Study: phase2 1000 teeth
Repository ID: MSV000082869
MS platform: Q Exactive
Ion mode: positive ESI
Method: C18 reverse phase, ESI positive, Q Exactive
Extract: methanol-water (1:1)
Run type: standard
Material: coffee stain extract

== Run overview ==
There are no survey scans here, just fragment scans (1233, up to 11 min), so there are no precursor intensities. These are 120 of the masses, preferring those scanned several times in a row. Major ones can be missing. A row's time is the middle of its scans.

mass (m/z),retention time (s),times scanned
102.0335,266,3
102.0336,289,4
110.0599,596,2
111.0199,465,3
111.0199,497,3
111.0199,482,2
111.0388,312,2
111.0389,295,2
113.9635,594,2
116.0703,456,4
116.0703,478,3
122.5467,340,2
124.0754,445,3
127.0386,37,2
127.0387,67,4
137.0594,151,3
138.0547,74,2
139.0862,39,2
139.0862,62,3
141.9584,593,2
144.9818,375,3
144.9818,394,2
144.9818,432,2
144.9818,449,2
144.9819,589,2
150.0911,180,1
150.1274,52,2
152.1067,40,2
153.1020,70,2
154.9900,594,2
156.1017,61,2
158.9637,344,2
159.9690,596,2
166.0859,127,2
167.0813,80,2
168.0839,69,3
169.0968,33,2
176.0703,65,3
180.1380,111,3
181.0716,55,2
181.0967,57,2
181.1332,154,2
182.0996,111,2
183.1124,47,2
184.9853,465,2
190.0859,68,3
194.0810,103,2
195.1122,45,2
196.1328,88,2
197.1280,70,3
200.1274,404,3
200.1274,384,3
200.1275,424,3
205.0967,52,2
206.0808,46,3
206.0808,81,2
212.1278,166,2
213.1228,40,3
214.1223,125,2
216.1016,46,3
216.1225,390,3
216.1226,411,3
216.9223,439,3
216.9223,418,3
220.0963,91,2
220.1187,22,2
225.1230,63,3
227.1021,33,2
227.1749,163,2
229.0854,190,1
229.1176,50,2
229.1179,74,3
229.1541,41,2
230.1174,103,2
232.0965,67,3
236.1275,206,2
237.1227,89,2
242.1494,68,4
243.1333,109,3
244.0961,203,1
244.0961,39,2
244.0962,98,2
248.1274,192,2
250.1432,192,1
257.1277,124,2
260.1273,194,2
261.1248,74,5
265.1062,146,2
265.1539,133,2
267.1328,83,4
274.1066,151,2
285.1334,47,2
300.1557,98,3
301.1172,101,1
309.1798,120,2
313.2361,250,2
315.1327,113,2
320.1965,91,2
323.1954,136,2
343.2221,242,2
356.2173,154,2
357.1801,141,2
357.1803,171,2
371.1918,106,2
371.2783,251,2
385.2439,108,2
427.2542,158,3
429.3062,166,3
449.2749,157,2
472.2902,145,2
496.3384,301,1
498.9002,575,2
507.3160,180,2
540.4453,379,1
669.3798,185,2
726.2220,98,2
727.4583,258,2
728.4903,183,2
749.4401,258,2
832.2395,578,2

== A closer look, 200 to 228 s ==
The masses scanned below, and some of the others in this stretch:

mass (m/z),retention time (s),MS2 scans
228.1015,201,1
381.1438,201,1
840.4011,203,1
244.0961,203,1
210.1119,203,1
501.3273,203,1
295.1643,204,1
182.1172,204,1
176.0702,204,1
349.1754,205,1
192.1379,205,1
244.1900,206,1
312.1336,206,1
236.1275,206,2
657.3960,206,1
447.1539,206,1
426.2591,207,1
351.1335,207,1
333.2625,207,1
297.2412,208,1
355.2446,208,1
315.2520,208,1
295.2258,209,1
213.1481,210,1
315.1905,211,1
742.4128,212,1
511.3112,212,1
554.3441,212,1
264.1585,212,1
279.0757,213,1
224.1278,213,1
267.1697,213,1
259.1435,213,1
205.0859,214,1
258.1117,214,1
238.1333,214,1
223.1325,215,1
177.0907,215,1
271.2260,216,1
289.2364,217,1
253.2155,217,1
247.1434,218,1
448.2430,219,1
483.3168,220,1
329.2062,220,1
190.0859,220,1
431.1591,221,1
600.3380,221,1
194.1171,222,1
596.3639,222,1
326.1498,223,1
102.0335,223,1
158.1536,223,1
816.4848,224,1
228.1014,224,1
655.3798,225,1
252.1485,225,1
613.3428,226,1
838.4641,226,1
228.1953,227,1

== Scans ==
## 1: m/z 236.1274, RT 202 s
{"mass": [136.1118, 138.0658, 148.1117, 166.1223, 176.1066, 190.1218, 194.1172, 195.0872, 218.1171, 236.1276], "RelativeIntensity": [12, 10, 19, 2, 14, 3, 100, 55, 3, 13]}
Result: Ion C13H18NO3+, likely [M+H]+ of C13H17NO3; structure open. Estimated probability 0.97.
Peak assignments: 136.1118 C9H14N+; 148.1117 C10H14N+ (loss of C3H4O3); 176.1066 C11H14NO+ (loss of C2H4O2); 194.1172 C11H16NO2+ (loss of C2H2O); 236.1276 precursor

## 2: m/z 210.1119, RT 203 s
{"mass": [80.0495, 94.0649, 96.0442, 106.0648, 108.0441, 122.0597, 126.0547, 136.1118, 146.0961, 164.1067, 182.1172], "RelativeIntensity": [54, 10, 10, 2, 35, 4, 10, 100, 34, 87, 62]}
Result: Ion C11H16NO3+, likely [M+H]+ of C11H15NO3; structure open. Estimated probability 0.99. Likely class: Carboxylic acids and derivatives.
Peak assignments: 80.0495 C5H6N+; 94.0649 C6H8N+; 96.0442 C5H6NO+; 108.0441 C6H6NO+; 122.0597 C7H8NO+ (loss of C4H8O2); 126.0547 C6H8NO2+ (loss of C5H8O); 136.1118 C9H14N+ (loss of C2H2O3); 146.0961 C10H12N+ (loss of CH2O2 + H2O); 164.1067 C10H14NO+ (loss of CH2O2); 182.1172 C10H16NO2+ (loss of CO)
Candidates for C11H15NO3 [M+H]+, with the chance of each: 2-(2-formylpyrrol-1-yl)-4-methylpentanoic acid, CC(C)CC(C(=O)O)n1cccc1C=O, p=24%; 2-(2-formylpyrrol-1-yl)-3-methylpentanoic acid, CCC(C)C(C(=O)O)n1cccc1C=O, p=15%; 6-(5-formyl-1H-pyrrol-2-yl)hexanoic acid, O=Cc1ccc(CCCCCC(=O)O)[nH]1, p=5%; other, p=56%

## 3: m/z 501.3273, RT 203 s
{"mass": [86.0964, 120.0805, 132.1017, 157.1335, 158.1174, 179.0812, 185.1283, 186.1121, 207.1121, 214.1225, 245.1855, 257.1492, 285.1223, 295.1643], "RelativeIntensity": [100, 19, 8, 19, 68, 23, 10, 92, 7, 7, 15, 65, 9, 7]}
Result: Ion C24H45N4O7+, likely [M+H]+ of C24H44N4O7; structure open. Estimated probability 0.99. Likely class: Carboxylic acids and derivatives.
Peak assignments: 86.0964 C5H12N+; 120.0805 C8H10N+; 132.1017 C6H14NO2+; 157.1335 C8H17N2O+; 158.1174 C8H16NO2+; 179.0812 C9H11N2O2+; 185.1283 C9H17N2O2+; 186.1121 C9H16NO3+; 207.1121 C11H15N2O2+; 214.1225 C14H16NO+; 245.1855 C12H25N2O3+; 257.1492 C12H21N2O4+; 295.1643 C15H23N2O4+

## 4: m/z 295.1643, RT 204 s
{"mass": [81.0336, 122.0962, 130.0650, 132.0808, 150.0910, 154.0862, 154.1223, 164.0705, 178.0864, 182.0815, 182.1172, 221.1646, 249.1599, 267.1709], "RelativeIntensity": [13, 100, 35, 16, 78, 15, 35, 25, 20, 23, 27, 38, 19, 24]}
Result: Ion C15H23N2O4+, likely [M+H]+ of C15H22N2O4; structure open. Estimated probability 0.83.
Peak assignments: 81.0336 C5H5O+; 122.0962 C8H12N+; 130.0650 C9H8N+; 132.0808 C9H10N+; 150.0910 C9H12NO+; 154.0862 C8H12NO2+; 154.1223 C9H16NO+; 164.0705 C9H10NO2+; 178.0864 C10H12NO2+; 182.0815 C9H12NO3+; 182.1172 C10H16NO2+; 221.1646 C13H21N2O+ (loss of C2H2O3); 249.1599 C14H21N2O2+ (loss of CH2O2)

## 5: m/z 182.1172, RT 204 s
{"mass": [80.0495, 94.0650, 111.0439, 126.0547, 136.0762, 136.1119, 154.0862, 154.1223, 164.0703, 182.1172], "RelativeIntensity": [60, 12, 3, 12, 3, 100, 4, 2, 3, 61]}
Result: Composition C10H16NO2+; not identified further. Estimated probability 1.00. Likely class: Carboxylic acids and derivatives. May be an in-source fragment.
Peak assignments: 80.0495 C5H6N+; 94.0650 C6H8N+ (loss of C4H8O2); 126.0547 C6H8NO2+ (loss of C4H8); 136.1119 C9H14N+ (loss of CH2O2); 182.1172 precursor

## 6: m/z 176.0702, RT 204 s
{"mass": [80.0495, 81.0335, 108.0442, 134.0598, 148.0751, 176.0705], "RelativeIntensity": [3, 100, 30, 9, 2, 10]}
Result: Composition C10H10NO2+; not identified further. Estimated probability 1.00.
Peak assignments: 81.0335 C5H5O+ (loss of C5H5NO); 108.0442 C6H6NO+ (loss of C4H4O); 134.0598 C8H8NO+ (loss of C2H2O); 176.0705 precursor

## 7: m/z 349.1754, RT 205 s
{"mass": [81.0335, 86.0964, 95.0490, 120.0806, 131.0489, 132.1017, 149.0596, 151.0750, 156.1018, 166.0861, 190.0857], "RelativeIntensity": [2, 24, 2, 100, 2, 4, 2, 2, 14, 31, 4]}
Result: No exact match. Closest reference: a known compound, CCCC=CC(=O)NC(Cc1ccccc1)C(=O)O ([M+H]+ 262.1438), shifted by +87.0320 (+C3H5NO2). That gives C18H24N2O5 ([M+H]+). The scaffold is a hypothesis.
Peak assignments: 86.0964 C5H12N+; 120.0806 C8H10N+; 131.0489 C9H7O+; 149.0596 C9H9O2+; 156.1018 C8H14NO2+; 166.0861 C9H12NO2+; 190.0857 C11H12NO2+

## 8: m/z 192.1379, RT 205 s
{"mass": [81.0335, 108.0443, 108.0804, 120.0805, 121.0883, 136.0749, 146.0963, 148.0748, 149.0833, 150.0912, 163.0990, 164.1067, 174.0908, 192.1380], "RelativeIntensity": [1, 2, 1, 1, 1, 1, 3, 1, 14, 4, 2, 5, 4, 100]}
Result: Composition C12H18NO+; not identified further. Estimated probability 1.00.
Peak assignments: 81.0335 C5H5O+; 108.0443 C6H6NO+ (loss of C6H12); 108.0804 C7H10N+ (loss of C5H8O); 120.0805 C8H10N+ (loss of C4H8O); 136.0749 C8H10NO+ (loss of C4H8); 146.0963 C10H12N+ (loss of C2H6O); 148.0748 C9H10NO+ (loss of C3H8); 149.0833 C9H11NO+•; 150.0912 C9H12NO+ (loss of C3H6); 163.0990 C10H13NO+•; 164.1067 C10H14NO+ (loss of C2H4); 192.1380 precursor

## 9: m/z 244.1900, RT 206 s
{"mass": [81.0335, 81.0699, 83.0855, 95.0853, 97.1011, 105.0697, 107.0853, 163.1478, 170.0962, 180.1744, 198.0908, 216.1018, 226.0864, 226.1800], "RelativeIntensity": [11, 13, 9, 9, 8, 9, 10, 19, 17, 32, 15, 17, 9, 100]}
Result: Level 3: C13H25NO3 | [M+H]+ | N-Undecanoylglycine or isomer | CCCCCCCCCCC(=O)NCC(=O)O Branching and double-bond position are not determined by this spectrum. Class: Organic acids and derivatives > Carboxylic acids and derivatives.
Peak assignments: 81.0699 C6H9+; 83.0855 C6H11+; 95.0853 C7H11+; 97.1011 C7H13+; 107.0853 C8H11+; 163.1478 C12H19+; 180.1744 C12H22N+ (loss of CH2O2 + H2O); 226.1800 C13H24NO2+ (loss of H2O)

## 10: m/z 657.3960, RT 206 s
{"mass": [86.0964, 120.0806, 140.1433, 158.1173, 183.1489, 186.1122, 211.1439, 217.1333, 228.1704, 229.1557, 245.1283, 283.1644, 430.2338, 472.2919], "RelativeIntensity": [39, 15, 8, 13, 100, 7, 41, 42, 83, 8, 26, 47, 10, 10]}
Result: Ion C34H53N6O7+, likely [M+H]+ of C34H52N6O7; structure open. Estimated probability 0.99.
Peak assignments: 86.0964 C5H12N+; 120.0806 C8H10N+; 140.1433 C9H18N+; 158.1173 C8H16NO2+; 183.1489 C10H19N2O+; 186.1122 C9H16NO3+; 211.1439 C11H19N2O2+; 217.1333 C13H17N2O+; 228.1704 C11H22N3O2+; 245.1283 C14H17N2O2+; 283.1644 C14H23N2O4+; 430.2338 C23H32N3O5+; 472.2919 C25H38N5O4+

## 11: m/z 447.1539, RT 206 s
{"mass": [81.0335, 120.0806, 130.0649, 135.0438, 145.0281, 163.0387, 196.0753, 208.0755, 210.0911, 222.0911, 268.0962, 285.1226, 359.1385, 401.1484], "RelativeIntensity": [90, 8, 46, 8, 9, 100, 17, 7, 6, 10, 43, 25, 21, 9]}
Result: Ion C25H23N2O6+, likely [M+H]+ of C25H22N2O6; structure open. Estimated probability 0.98.
Peak assignments: 81.0335 C5H5O+; 120.0806 C8H10N+; 130.0649 C9H8N+; 135.0438 C8H7O2+; 145.0281 C9H5O2+; 163.0387 C9H7O3+; 196.0753 C13H10NO+; 208.0755 C14H10NO+; 210.0911 C14H12NO+; 222.0911 C15H12NO+; 268.0962 C16H14NO3+; 285.1226 C16H17N2O3+; 359.1385 C22H19N2O3+ (loss of C3H4O3); 401.1484 C24H21N2O4+ (loss of CH2O2)
Candidates for C25H22N2O6 [M+H]+, with the chance of each: O=C(O)C(Cc1c[nH]c2ccccc12)N(Cc1ccco1)C(=O)C=Cc1ccc(O)c(O)c1 (in silico), p=22%; other, p=78%

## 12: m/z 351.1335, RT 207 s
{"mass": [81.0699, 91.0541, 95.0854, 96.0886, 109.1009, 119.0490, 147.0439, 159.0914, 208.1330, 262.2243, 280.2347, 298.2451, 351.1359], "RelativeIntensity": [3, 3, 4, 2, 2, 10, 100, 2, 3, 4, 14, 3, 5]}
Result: Ion C20H19N2O4+, likely [M+H]+ of C20H18N2O4; structure open. Estimated probability 0.96.
Peak assignments: 119.0490 C8H7O+; 147.0439 C9H7O2+; 351.1359 precursor
Candidates for C20H18N2O4 [M+H]+, with the chance of each: O=C(C=Cc1ccc(O)cc1)NC(Cc1c[nH]c2ccccc12)C(=O)O, p=38%; other, p=62%

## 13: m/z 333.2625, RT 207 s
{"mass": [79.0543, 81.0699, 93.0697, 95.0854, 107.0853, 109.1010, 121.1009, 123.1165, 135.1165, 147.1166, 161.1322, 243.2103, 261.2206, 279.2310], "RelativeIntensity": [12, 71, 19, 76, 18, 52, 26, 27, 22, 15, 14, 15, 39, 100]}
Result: Ion C18H37O5+, likely [M+H]+ of C18H36O5; structure open. Estimated probability 1.00.
Peak assignments: 79.0543 C6H7+; 81.0699 C6H9+; 93.0697 C7H9+; 95.0854 C7H11+; 107.0853 C8H11+; 109.1010 C8H13+; 121.1009 C9H13+; 123.1165 C9H15+; 135.1165 C10H15+; 147.1166 C11H15+; 161.1322 C12H17+; 243.2103 C18H27+; 261.2206 C18H29O+; 279.2310 C18H31O2+ (loss of 3 H2O)

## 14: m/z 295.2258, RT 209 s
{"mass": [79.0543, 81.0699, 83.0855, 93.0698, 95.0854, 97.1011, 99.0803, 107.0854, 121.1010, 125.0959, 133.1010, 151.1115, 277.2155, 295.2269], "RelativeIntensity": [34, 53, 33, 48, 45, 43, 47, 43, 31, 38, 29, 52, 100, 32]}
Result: Composition C18H31O3+; not identified further. Estimated probability 1.00.
Peak assignments: 79.0543 C6H7+; 81.0699 C6H9+; 83.0855 C6H11+; 93.0698 C7H9+; 95.0854 C7H11+; 97.1011 C7H13+; 99.0803 C6H11O+; 107.0854 C8H11+; 121.1010 C9H13+; 125.0959 C8H13O+; 133.1010 C10H13+; 151.1115 C10H15O+; 277.2155 C18H29O2+ (loss of H2O); 295.2269 precursor

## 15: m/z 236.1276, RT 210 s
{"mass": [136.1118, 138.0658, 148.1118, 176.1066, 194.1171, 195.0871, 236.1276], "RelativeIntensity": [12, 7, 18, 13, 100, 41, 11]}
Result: Ion C13H18NO3+, likely [M+H]+ of C13H17NO3; structure open. Estimated probability 0.97.
Peak assignments: 136.1118 C9H14N+; 148.1118 C10H14N+ (loss of C3H4O3); 176.1066 C11H14NO+ (loss of C2H4O2); 194.1171 C11H16NO2+ (loss of C2H2O); 236.1276 precursor

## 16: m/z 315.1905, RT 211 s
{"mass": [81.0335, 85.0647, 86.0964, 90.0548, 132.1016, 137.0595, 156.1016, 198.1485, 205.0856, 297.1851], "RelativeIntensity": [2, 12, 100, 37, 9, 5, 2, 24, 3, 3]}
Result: Ion C15H27N2O5+, likely [M+H]+ of C15H26N2O5; structure open. Estimated probability 0.97. Likely class: Carboxylic acids and derivatives.
Peak assignments: 85.0647 C5H9O+; 86.0964 C5H12N+; 90.0548 C3H8NO2+; 132.1016 C6H14NO2+; 137.0595 C8H9O2+; 198.1485 C11H20NO2+

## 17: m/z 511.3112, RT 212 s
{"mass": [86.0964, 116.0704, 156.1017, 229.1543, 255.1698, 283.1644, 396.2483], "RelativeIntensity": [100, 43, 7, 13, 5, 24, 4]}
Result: Ion C25H43N4O7+, likely [M+H]+ of C25H42N4O7; structure open. Estimated probability 0.98. Likely class: Carboxylic acids and derivatives.
Peak assignments: 86.0964 C5H12N+; 116.0704 C5H10NO2+; 156.1017 C8H14NO2+; 229.1543 C11H21N2O3+; 255.1698 C13H23N2O3+; 283.1644 C14H23N2O4+

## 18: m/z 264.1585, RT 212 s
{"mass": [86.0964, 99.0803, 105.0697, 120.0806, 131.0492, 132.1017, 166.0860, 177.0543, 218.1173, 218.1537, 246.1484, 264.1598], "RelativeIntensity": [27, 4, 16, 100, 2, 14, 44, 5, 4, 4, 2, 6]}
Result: Ion C15H22NO3+, likely [M+H]+ of C15H21NO3; structure open. Estimated probability 1.00. Likely class: Carboxylic acids and derivatives.
Peak assignments: 86.0964 C5H12N+; 99.0803 C6H11O+; 105.0697 C8H9+; 120.0806 C8H10N+; 132.1017 C6H14NO2+; 166.0860 C9H12NO2+ (loss of C6H10O); 177.0543 C10H9O3+ (loss of C5H13N); 264.1598 precursor

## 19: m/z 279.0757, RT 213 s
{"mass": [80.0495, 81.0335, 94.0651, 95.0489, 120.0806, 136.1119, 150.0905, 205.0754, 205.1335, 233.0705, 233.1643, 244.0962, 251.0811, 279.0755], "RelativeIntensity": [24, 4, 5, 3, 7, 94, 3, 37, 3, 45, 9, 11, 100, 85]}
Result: Ion C16H11N2O3+, likely [M+H]+ of C16H10N2O3; structure open. Estimated probability 0.93.
Peak assignments: 81.0335 C5H5O+; 205.0754 C14H9N2+ (loss of C2H2O3); 233.0705 C15H9N2O+ (loss of CH2O2); 251.0811 C15H11N2O2+ (loss of CO); 279.0755 precursor
Candidates for C16H10N2O3 [M+H]+, with the chance of each: 1-(furan-3-yl)-9H-pyrido[3,4-b]indole-3-carboxylic acid, O=C(O)c1cc2c([nH]c3ccccc32)c(-c2ccoc2)n1, p=24%; Dehydroxymethylflazine, O=C(O)c1cc2c([nH]c3ccccc32)c(-c2ccco2)n1, p=23%; O=C(O)C(=O)c1c[nH]c2c1ccc1c3ccccc3[nH]c12, p=4%; 11-oxo-5,10-dihydroindolo[3,2-b]quinoline-9-carboxylic acid, O=C(O)c1cccc2c1[nH]c1c(=O)c3ccccc3[nH]c12, p=3%; other, p=46%

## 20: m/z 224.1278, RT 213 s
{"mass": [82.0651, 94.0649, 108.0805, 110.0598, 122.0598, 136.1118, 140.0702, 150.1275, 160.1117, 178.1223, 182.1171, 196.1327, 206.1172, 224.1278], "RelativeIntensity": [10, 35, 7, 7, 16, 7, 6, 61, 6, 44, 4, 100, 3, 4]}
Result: Composition C12H18NO3+; not identified further. Estimated probability 1.00. Likely class: Carboxylic acids and derivatives.
Peak assignments: 82.0651 C5H8N+; 94.0649 C6H8N+; 108.0805 C7H10N+; 110.0598 C6H8NO+; 122.0598 C7H8NO+; 136.1118 C9H14N+ (loss of C3H4O3); 140.0702 C7H10NO2+ (loss of C5H8O); 150.1275 C10H16N+ (loss of C2H2O3); 160.1117 C11H14N+ (loss of CH2O2 + H2O); 178.1223 C11H16NO+ (loss of CH2O2); 182.1171 C10H16NO2+ (loss of C2H2O); 196.1327 C11H18NO2+ (loss of CO); 224.1278 precursor

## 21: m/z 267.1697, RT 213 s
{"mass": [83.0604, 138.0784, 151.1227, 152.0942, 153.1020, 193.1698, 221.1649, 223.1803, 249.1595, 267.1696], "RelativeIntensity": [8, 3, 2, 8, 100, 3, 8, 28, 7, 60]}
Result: Ion C14H23N2O3+, likely [M+H]+ of C14H22N2O3; structure open. Estimated probability 0.86.
Peak assignments: 83.0604 C4H7N2+; 153.1020 C8H13N2O+; 221.1649 C13H21N2O+ (loss of CH2O2); 223.1803 C13H23N2O+ (loss of CO2); 249.1595 C14H21N2O2+ (loss of H2O); 267.1696 precursor

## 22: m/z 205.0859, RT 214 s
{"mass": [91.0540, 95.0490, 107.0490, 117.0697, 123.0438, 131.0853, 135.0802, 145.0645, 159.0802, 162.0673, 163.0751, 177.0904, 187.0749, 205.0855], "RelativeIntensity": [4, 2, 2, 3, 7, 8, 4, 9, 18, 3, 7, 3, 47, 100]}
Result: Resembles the [M+H]+ spectrum of 5-Methylmellein (Cc1ccc(O)c2c1CC(C)OC2=O, m/z 193.0859); the precursor differs by +C. Likely C12H12O3, observed as [M+H]+. The formula is firmer than the structure.
Peak assignments: 91.0540 C7H7+; 107.0490 C7H7O+ (loss of C5H6O2); 117.0697 C9H9+ (loss of C3H4O3); 131.0853 C10H11+ (loss of C2H2O3); 135.0802 C9H11O+ (loss of C3H2O2); 159.0802 C11H11O+ (loss of CH2O2); 177.0904 C11H13O2+ (loss of CO); 187.0749 C12H11O2+ (loss of H2O); 205.0855 precursor

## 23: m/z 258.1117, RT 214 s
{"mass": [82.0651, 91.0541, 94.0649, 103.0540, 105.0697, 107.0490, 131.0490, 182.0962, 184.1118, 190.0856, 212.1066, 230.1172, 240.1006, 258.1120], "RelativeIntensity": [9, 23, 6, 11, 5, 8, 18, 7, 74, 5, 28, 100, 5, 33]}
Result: Ion C15H16NO3+, likely [M+H]+ of C15H15NO3; structure open. Estimated probability 0.84.
Peak assignments: 82.0651 C5H8N+; 91.0541 C7H7+; 94.0649 C6H8N+; 103.0540 C8H7+; 105.0697 C8H9+; 107.0490 C7H7O+; 131.0490 C9H7O+; 182.0962 C13H12N+ (loss of C2H4O3); 184.1118 C13H14N+ (loss of C2H2O3); 190.0856 C11H12NO2+ (loss of C4H4O); 212.1066 C14H14NO+ (loss of CH2O2); 230.1172 C14H16NO2+ (loss of CO); 240.1006 C15H14NO2+ (loss of H2O); 258.1120 precursor
Candidates for C15H15NO3 [M+H]+, with the chance of each: 3-(3-formyl-2,5-dimethylpyrrol-1-yl)-4-methylbenzoic acid, Cc1ccc(C(=O)O)cc1-n1c(C)cc(C=O)c1C, p=9%; Cc1ccc(C=O)n1C(Cc1ccccc1)C(=O)O (in silico), p=6%; other, p=85%

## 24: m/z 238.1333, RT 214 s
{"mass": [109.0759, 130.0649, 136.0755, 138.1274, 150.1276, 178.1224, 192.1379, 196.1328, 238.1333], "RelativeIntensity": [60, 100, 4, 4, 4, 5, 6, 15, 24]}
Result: Ion C15H16N3+, likely [M+H]+ of C15H15N3; structure open. Estimated probability 0.99. Likely class: Indoles and derivatives.
Peak assignments: 109.0759 C6H9N2+; 130.0649 C9H8N+; 238.1333 precursor

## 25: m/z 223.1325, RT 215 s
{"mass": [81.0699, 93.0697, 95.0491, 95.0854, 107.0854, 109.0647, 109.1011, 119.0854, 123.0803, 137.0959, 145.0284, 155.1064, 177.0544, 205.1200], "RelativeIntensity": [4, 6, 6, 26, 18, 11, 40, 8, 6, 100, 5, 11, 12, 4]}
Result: Composition C13H19O3+; not identified further. Estimated probability 1.00.
Peak assignments: 93.0697 C7H9+; 95.0491 C6H7O+; 95.0854 C7H11+; 107.0854 C8H11+; 109.0647 C7H9O+; 109.1011 C8H13+; 119.0854 C9H11+; 123.0803 C8H11O+; 137.0959 C9H13O+ (loss of C4H6O2); 155.1064 C9H15O2+ (loss of C4H4O)

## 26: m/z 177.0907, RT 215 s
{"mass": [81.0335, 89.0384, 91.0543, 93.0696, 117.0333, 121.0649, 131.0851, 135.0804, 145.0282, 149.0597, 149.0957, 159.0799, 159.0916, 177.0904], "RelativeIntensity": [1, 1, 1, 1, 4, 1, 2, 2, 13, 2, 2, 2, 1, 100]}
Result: Composition C11H13O2+; not identified further. Estimated probability 0.99.
Peak assignments: 81.0335 C5H5O+ (loss of C6H8O); 89.0384 C7H5+ (loss of C4H8O2); 91.0543 C7H7+ (loss of C4H6O2); 93.0696 C7H9+ (loss of C4H4O2); 117.0333 C8H5O+ (loss of C3H8O); 121.0649 C8H9O+ (loss of C3H4O); 131.0851 C10H11+ (loss of CH2O2); 135.0804 C9H11O+ (loss of C2H2O); 149.0597 C9H9O2+ (loss of C2H4); 149.0957 C10H13O+ (loss of CO); 159.0799 C11H11O+ (loss of H2O); 177.0904 precursor

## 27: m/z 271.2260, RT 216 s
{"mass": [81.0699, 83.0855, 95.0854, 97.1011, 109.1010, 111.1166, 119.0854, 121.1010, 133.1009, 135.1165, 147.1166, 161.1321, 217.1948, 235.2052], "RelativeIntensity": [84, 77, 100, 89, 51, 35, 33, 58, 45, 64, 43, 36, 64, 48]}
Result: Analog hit: 12-Hydroxy lauric acid | O=C(O)CCCCCCCCCCCO | [M+H]+ | delta +54.0470 | +C4H6. That gives C16H30O3 ([M+H]+). The scaffold is a hypothesis.
Peak assignments: 81.0699 C6H9+; 83.0855 C6H11+; 95.0854 C7H11+; 97.1011 C7H13+; 109.1010 C8H13+; 111.1166 C8H15+; 121.1010 C9H13+; 133.1009 C10H13+; 135.1165 C10H15+; 147.1166 C11H15+; 217.1948 C16H25+ (loss of 3 H2O); 235.2052 C16H27O+ (loss of 2 H2O)

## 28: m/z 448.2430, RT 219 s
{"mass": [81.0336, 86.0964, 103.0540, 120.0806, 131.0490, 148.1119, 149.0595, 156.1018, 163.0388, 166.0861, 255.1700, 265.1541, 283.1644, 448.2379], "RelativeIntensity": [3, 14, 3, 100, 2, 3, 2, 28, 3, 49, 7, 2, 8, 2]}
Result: Ion C23H34N3O6+, likely [M+H]+ of C23H33N3O6; structure open. Estimated probability 0.96. Likely class: Carboxylic acids and derivatives.
Peak assignments: 86.0964 C5H12N+; 120.0806 C8H10N+; 156.1018 C8H14NO2+; 166.0861 C9H12NO2+; 255.1700 C13H23N2O3+; 283.1644 C14H23N2O4+

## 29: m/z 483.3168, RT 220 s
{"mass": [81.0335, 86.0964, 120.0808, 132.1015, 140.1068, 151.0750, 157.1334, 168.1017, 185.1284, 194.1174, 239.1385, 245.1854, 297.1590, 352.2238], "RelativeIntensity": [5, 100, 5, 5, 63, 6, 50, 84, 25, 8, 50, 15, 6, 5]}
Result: Ion C24H43N4O6+, likely [M+H]+ of C24H42N4O6; structure open. Estimated probability 0.95.
Peak assignments: 81.0335 C5H5O+; 86.0964 C5H12N+; 120.0808 C8H10N+; 132.1015 C6H14NO2+; 140.1068 C8H14NO+; 151.0750 C9H11O2+; 157.1334 C8H17N2O+; 168.1017 C9H14NO2+; 185.1284 C9H17N2O2+; 194.1174 C11H16NO2+; 239.1385 C12H19N2O3+; 245.1854 C12H25N2O3+

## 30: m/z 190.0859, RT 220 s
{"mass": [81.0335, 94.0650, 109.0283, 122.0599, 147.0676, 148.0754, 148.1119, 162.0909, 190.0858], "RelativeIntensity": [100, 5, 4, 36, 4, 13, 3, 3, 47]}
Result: Composition C11H12NO2+; not identified further. Estimated probability 0.99.
Peak assignments: 81.0335 C5H5O+; 94.0650 C6H8N+ (loss of C5H4O2); 109.0283 C6H5O2+ (loss of C5H7N); 122.0599 C7H8NO+ (loss of C4H4O); 148.0754 C9H10NO+ (loss of C2H2O); 190.0858 precursor

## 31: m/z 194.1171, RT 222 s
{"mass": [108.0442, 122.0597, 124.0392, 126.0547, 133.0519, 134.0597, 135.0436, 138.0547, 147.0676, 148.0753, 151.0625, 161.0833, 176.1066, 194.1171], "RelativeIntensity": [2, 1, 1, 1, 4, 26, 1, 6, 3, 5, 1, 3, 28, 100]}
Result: Ion C11H16NO2+, likely [M+H]+ of C11H15NO2; structure open. Estimated probability 0.95.
Peak assignments: 108.0442 C6H6NO+ (loss of C5H10O); 122.0597 C7H8NO+ (loss of C4H8O); 126.0547 C6H8NO2+ (loss of C5H8); 133.0519 C8H7NO+•; 134.0597 C8H8NO+ (loss of C3H8O); 135.0436 C8H7O2+ (loss of C3H9N); 138.0547 C7H8NO2+ (loss of C4H8); 147.0676 C9H9NO+•; 148.0753 C9H10NO+ (loss of C2H6O); 176.1066 C11H14NO+ (loss of H2O); 194.1171 precursor

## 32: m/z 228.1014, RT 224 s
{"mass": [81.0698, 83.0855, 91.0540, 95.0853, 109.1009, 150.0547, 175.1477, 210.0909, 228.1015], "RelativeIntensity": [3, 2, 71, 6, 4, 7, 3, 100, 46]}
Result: Ion C14H14NO2+, likely [M+H]+ of C14H13NO2; structure open. Estimated probability 0.94.
Peak assignments: 91.0540 C7H7+; 150.0547 C8H8NO2+ (loss of C6H6); 210.0909 C14H12NO+ (loss of H2O); 228.1015 precursor

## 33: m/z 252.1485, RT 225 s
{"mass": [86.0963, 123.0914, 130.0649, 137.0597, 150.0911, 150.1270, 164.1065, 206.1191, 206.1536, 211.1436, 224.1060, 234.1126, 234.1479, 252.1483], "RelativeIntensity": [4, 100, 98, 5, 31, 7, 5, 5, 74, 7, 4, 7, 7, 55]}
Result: Ion formula probably C16H18N3+. This spectrum alone may not be enough to confirm it. Estimated probability 0.63.
Peak assignments: 123.0914 C7H11N2+; 130.0649 C9H8N+; 252.1483 precursor

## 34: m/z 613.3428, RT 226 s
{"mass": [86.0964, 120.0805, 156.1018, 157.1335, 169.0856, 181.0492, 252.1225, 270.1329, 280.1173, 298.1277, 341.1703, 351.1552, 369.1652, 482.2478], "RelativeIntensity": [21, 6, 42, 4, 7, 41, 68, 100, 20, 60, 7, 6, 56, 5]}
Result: Small ions: 156.1018 C8H14NO2+, 120.0805 C8H10N+, 86.0964 C5H12N+. Often a marker: 86.0964 (leucine or isoleucine immonium); isomers are possible. Candidate ion formulas, none certain: C29H49N4O10+, score 0.15.

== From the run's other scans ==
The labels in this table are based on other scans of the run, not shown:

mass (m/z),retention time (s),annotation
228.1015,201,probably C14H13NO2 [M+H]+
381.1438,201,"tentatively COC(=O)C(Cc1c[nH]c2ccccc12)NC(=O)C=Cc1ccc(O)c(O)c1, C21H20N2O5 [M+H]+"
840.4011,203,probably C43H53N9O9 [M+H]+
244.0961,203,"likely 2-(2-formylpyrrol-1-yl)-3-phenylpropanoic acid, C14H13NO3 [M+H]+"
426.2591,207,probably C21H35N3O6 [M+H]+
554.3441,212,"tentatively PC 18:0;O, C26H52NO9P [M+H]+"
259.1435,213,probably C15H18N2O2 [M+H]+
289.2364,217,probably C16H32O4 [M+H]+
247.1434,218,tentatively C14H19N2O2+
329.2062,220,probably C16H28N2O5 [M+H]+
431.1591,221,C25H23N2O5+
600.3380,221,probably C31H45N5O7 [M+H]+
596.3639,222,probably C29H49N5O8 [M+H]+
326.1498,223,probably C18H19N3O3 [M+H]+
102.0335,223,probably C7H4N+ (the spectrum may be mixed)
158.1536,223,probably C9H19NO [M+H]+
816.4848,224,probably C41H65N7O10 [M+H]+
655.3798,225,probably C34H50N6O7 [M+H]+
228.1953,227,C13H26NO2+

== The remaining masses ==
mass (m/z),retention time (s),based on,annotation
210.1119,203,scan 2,probably C11H15NO3 [M+H]+
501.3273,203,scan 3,probably C24H44N4O7 [M+H]+
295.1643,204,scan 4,probably C15H22N2O4 [M+H]+
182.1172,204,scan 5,C10H16NO2+
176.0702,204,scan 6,C10H10NO2+
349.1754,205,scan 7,probably C18H24N2O5 [M+H]+
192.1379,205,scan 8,C12H18NO+
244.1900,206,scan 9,"tentatively N-Undecanoylglycine or an isomer, C13H25NO3 [M+H]+"
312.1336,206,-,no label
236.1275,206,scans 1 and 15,probably C13H17NO3 [M+H]+
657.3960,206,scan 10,probably C34H52N6O7 [M+H]+
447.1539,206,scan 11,probably C25H22N2O6 [M+H]+
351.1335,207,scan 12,probably C20H18N2O4 [M+H]+
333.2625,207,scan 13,probably C18H36O5 [M+H]+
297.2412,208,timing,probably [M+H-2H2O]+ of the molecule that gives 333.2625 (C18H36O5)
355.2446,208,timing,probably [M+Na]+ of the molecule that gives 333.2625 (C18H36O5)
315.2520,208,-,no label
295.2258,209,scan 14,C18H31O3+
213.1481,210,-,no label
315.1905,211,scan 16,probably C15H26N2O5 [M+H]+
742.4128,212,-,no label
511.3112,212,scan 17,probably C25H42N4O7 [M+H]+
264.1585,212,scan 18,probably C15H21NO3 [M+H]+
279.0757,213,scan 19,probably C16H10N2O3 [M+H]+
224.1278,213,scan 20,C12H18NO3+
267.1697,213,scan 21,probably C14H22N2O3 [M+H]+
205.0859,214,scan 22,probably C12H12O3 [M+H]+
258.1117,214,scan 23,probably C15H15NO3 [M+H]+
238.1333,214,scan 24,probably C15H15N3 [M+H]+
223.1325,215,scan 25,C13H19O3+
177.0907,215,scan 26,C11H13O2+
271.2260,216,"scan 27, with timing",probably [M+H-H2O]+ of the molecule that gives 289.2364 (C16H32O4)
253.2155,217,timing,probably [M+H-2H2O]+ of the molecule that gives 289.2364 (C16H32O4)
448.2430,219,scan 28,probably C23H33N3O6 [M+H]+
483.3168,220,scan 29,probably C24H42N4O6 [M+H]+
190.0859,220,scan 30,C11H12NO2+
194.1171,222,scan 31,probably C11H15NO2 [M+H]+
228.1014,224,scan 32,probably C14H13NO2 [M+H]+
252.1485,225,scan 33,tentatively C16H18N3+
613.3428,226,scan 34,no label
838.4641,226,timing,probably [M+Na]+ of the molecule that gives 816.4848 (C41H65N7O10)

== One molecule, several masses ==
- At 207 s, 3 masses probably come from one molecule, C18H36O5: 333.2625 [M+H]+, 355.2446 [M+Na]+ and 297.2412 [M+H-2H2O]+.
- At 217 s, 3 masses probably come from one molecule, C16H32O4: 289.2364 [M+H]+, 271.2260 [M+H-H2O]+ and 253.2155 [M+H-2H2O]+.
- At 224 s, 2 masses probably come from one molecule, C41H65N7O10: 816.4848 [M+H]+ and 838.4641 [M+Na]+.